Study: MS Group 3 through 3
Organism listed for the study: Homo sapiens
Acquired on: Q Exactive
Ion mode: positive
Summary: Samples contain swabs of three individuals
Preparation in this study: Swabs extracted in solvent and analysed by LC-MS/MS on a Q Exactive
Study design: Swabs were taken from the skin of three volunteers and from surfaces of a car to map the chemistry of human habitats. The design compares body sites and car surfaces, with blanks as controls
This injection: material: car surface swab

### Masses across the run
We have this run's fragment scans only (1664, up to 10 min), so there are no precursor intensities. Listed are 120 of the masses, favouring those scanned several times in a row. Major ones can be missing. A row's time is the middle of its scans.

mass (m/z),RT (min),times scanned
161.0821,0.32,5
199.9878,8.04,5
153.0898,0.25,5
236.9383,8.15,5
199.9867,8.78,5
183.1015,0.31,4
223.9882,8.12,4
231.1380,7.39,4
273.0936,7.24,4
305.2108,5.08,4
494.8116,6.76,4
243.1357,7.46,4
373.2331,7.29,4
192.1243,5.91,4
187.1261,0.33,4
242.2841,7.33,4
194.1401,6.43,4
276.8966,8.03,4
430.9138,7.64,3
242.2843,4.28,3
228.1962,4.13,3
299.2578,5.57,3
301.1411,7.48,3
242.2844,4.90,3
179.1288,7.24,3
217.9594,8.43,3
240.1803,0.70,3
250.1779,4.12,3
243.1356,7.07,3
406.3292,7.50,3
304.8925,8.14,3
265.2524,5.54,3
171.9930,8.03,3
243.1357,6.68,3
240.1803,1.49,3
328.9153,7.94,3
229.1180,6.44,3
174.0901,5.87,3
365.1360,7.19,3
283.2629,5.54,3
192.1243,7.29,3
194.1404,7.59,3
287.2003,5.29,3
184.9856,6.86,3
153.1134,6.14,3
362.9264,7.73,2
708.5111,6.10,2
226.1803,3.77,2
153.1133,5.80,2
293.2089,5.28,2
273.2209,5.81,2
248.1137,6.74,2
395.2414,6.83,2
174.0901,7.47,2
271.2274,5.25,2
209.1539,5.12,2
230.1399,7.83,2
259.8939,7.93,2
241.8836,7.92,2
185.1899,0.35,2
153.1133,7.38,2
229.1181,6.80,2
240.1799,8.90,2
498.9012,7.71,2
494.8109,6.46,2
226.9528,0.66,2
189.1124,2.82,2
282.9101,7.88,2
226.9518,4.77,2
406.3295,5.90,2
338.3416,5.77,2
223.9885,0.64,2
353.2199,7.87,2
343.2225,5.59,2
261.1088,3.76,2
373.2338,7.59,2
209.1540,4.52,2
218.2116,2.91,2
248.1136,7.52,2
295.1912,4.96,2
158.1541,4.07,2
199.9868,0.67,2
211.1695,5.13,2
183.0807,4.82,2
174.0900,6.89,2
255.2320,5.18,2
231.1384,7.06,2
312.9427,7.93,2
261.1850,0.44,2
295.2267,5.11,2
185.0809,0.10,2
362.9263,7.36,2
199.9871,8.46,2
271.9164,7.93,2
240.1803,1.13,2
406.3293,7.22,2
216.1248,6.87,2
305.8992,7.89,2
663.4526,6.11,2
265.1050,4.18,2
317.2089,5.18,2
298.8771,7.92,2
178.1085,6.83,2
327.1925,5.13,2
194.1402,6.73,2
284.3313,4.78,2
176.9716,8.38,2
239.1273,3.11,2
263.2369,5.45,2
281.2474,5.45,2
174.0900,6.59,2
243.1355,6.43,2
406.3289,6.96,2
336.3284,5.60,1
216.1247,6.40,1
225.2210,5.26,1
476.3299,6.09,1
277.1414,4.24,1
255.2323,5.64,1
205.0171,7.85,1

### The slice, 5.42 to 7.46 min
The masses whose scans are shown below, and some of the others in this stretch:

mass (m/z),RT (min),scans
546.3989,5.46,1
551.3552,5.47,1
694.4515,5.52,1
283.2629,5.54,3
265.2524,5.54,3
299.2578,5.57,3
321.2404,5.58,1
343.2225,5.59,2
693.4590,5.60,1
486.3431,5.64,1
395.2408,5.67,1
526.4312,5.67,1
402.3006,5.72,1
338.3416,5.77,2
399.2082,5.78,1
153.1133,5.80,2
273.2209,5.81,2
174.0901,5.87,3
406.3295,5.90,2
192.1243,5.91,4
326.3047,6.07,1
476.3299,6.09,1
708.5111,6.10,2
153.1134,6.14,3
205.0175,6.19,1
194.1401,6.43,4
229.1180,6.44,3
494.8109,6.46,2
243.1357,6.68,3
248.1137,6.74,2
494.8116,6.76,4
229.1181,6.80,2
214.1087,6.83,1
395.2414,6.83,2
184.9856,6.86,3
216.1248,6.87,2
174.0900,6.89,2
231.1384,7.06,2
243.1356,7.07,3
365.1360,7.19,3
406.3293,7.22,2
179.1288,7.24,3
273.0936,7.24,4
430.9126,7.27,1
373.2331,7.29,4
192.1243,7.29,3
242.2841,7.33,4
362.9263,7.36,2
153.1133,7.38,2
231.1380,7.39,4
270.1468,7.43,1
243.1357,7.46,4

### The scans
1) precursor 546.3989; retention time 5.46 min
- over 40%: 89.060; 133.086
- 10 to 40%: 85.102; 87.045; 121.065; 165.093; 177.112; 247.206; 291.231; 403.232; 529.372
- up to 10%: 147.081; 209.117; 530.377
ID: Tentatively CCCCCCCCCc1ccc(OCCOCCOCCOCCOCCOCCOCCO)cc1 or a related isomer (C29H52O8, [M+NH4]+). Confidence 0.52.
Ranked candidates for C29H52O8 [M+NH4]+: CCCCCCCCCc1ccc(OCCOCCOCCOCCOCCOCCOCCO)cc1: 0.22; CCCCCCC(C)(C)c1ccc(OCCOCCOCCOCCOCCOCCOCCO)cc1: 0.18; something else: 0.60

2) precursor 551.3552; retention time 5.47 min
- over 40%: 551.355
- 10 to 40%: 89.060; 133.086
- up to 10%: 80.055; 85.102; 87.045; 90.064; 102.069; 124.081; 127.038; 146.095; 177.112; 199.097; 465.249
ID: Comes out with scan 1, and the two masses fit one molecule, C29H52O8, as [M+NH4]+ there and [M+Na]+ here. Tentatively CCCCCCCCCc1ccc(OCCOCCOCCOCCOCCOCCOCCO)cc1 or a related isomer (C29H52O8, [M+Na]+). This ion alone may not settle the call. Confidence 0.51.

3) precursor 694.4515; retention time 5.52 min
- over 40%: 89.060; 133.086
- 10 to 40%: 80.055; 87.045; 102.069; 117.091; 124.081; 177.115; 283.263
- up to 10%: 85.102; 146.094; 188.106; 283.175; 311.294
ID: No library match. No confident formula. Small ions: 117.091 C6H13O2+, 89.060 C4H9O2+, 87.045 C4H7O2+, 85.102 C6H13+. Often a marker: 89.060 (polyethylene glycol unit); isomers are possible.

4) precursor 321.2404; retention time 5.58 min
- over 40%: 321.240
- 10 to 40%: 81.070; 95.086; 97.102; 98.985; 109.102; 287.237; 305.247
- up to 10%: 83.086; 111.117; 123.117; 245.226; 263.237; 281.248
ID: Likely formula C18H34O3 ([M+Na]+, ion C18H34NaO3+).

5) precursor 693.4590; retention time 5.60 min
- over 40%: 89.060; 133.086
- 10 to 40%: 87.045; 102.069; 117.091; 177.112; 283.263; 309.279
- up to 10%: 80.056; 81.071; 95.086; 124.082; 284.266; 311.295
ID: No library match. Candidate ion formulas, none certain: C39H65O10+ 0.18. Small ions: 133.086 C6H13O3+, 117.091 C6H13O2+, 89.060 C4H9O2+, 87.045 C4H7O2+, 81.071 C6H9+. Often a marker: 133.086 (polyethylene glycol unit), 89.060 (polyethylene glycol unit); isomers are possible.

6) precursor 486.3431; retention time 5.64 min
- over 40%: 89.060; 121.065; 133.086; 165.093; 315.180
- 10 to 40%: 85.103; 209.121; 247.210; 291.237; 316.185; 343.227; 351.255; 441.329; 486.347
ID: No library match. Candidate ion formulas, none certain: C26H48NO7+ 0.46. Small ions: 133.086 C6H13O3+, 121.065 C8H9O+, 89.060 C4H9O2+. Often a marker: 133.086 (polyethylene glycol unit), 89.060 (polyethylene glycol unit); isomers are possible.

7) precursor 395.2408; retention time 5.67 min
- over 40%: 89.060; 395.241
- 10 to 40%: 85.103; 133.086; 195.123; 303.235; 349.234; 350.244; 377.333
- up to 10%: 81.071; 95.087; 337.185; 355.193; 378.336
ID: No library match. No confident formula. Small ions: 133.086 C6H13O3+, 89.060 C4H9O2+. Often a marker: 133.086 (polyethylene glycol unit), 89.060 (polyethylene glycol unit); isomers are possible.

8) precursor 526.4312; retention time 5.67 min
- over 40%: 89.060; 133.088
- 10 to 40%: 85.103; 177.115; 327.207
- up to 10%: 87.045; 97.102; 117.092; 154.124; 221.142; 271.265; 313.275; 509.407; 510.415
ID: Ion formula probably C27H60NO8+. This ion alone may not settle the call. Confidence 0.87.

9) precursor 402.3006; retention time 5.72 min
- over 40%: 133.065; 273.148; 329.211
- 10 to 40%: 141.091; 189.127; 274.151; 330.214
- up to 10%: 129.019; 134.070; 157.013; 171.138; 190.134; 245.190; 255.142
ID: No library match. Candidate ion formulas, none certain: C25H40NO3+ 0.84. The first would be C25H39NO3 as [M+H]+. Assuming C25H40NO3+: fragments: 329.211 C21H29O3+, 273.148 C17H21O3+, 189.127 C13H17O+, 171.138 C10H19O2+, 141.091 C8H13O2+, 133.065 C9H9O+.

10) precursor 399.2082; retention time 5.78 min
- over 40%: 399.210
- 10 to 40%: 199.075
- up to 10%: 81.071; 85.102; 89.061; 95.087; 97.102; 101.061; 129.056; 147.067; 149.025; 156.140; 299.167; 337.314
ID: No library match. No confident formula. Small ions: 147.067 C7H7N4+, 97.102 C7H13+.

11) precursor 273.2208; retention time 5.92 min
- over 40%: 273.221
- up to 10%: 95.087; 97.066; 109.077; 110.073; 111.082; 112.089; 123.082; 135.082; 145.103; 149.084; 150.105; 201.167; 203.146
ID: Composition C19H29O+; not identified further. A better scan would help confirm this.

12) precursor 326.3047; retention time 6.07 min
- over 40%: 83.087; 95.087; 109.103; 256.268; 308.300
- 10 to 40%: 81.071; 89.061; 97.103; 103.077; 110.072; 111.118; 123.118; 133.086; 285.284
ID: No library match. No confident formula.

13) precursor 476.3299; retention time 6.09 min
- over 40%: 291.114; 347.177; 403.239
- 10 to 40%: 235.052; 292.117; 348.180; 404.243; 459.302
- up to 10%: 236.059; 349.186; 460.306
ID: Tentatively bis(2,4-ditert-butylphenyl) hydrogen phosphite, CC(C)(C)c1ccc(OP(O)Oc2ccc(C(C)(C)C)cc2C(C)(C)C)c(C(C)(C)C)c1 (C28H43O3P, [M+NH4]+). Confidence 0.59.
Ranked candidates for C28H43O3P [M+NH4]+: bis(2,4-ditert-butylphenyl) hydrogen phosphite, CC(C)(C)c1ccc(OP(O)Oc2ccc(C(C)(C)C)cc2C(C)(C)C)c(C(C)(C)C)c1: 0.59; something else: 0.41

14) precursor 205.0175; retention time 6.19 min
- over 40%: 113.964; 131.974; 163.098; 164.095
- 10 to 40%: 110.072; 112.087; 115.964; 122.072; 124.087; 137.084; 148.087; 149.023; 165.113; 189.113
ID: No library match. No confident formula.

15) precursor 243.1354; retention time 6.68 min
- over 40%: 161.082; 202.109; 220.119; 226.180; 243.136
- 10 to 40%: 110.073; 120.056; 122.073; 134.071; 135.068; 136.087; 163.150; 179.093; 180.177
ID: Composition C12H15N6+; not identified further. This ion alone may not settle the call.

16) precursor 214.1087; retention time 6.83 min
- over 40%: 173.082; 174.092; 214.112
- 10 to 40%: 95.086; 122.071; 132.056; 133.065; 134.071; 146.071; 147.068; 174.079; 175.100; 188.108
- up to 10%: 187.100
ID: Ion formula probably C11H12N5+. This spectrum alone may not be enough to confirm it. Confidence 0.81.

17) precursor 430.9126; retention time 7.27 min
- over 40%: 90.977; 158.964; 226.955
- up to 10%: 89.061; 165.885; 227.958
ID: Likely salt cluster ion. Confidence 0.80.

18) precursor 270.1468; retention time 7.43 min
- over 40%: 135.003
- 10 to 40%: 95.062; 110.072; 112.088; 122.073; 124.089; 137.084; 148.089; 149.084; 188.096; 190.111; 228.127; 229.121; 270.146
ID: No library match. No confident formula. Neutral losses: C6H10O4 to 124.089.

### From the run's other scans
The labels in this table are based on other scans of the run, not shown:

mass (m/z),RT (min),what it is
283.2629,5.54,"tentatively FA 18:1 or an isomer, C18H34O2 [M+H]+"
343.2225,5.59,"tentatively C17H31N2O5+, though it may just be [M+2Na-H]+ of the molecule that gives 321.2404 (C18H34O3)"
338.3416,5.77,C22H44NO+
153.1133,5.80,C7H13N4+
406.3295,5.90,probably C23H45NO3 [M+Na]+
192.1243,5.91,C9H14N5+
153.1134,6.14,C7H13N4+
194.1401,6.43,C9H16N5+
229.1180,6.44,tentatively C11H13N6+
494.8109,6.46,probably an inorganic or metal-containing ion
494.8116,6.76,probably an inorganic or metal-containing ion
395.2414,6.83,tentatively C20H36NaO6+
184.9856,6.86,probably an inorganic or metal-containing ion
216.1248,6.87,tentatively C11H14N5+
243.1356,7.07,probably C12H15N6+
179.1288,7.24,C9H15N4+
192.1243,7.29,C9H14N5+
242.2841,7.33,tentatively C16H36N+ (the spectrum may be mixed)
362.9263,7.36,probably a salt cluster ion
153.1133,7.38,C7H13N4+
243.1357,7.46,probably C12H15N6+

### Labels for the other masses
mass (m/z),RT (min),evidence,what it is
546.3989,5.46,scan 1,"tentatively CCCCCCCCCc1ccc(OCCOCCOCCOCCOCCOCCOCCO)cc1 or an isomer, C29H52O8 [M+NH4]+, usually a lab contaminant"
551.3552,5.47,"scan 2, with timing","probably [M+Na]+ of the molecule that gives 546.3989 (tentatively CCCCCCCCCc1ccc(OCCOCCOCCOCCOCCOCCOCCO)cc1 or an isomer), usually a lab contaminant"
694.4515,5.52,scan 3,no label
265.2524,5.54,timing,probably [M+H-H2O]+ of the molecule that gives 283.2629 (tentatively FA 18:1 or an isomer)
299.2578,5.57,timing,probably [M+H]+ of the molecule that gives 321.2404 (C18H34O3)
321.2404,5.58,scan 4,probably C18H34O3 [M+Na]+
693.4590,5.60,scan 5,no label
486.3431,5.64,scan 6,no label
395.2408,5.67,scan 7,no label
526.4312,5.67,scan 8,tentatively C27H60NO8+
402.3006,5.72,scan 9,no label
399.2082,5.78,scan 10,no label
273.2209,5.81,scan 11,probably C19H29O+
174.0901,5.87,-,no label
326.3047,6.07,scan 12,no label
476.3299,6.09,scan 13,"tentatively bis(2,4-ditert-butylphenyl) hydrogen phosphite, C28H43O3P [M+NH4]+, usually a lab contaminant"
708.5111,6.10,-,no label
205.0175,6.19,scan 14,no label
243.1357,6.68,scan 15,probably C12H15N6+
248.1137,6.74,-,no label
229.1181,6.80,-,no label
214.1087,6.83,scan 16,tentatively C11H12N5+
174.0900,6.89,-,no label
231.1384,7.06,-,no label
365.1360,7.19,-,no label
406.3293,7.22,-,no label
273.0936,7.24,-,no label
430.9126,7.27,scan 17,probably a salt cluster ion
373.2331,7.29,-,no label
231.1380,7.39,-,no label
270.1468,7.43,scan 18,no label

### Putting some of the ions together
- At 5.46 min, 2 masses probably come from one molecule, tentatively CCCCCCCCCc1ccc(OCCOCCOCCOCCOCCOCCOCCO)cc1 or an isomer (C29H52O8), usually a lab contaminant: 546.3989 [M+NH4]+ and 551.3552 [M+Na]+.
- At 5.54 min, 2 masses probably come from one molecule, tentatively FA 18:1 or an isomer (C18H34O2): 283.2629 [M+H]+ and 265.2524 [M+H-H2O]+.
- At 5.58 min, 2 masses probably come from one molecule, C18H34O3: 321.2404 [M+Na]+ and 299.2578 [M+H]+.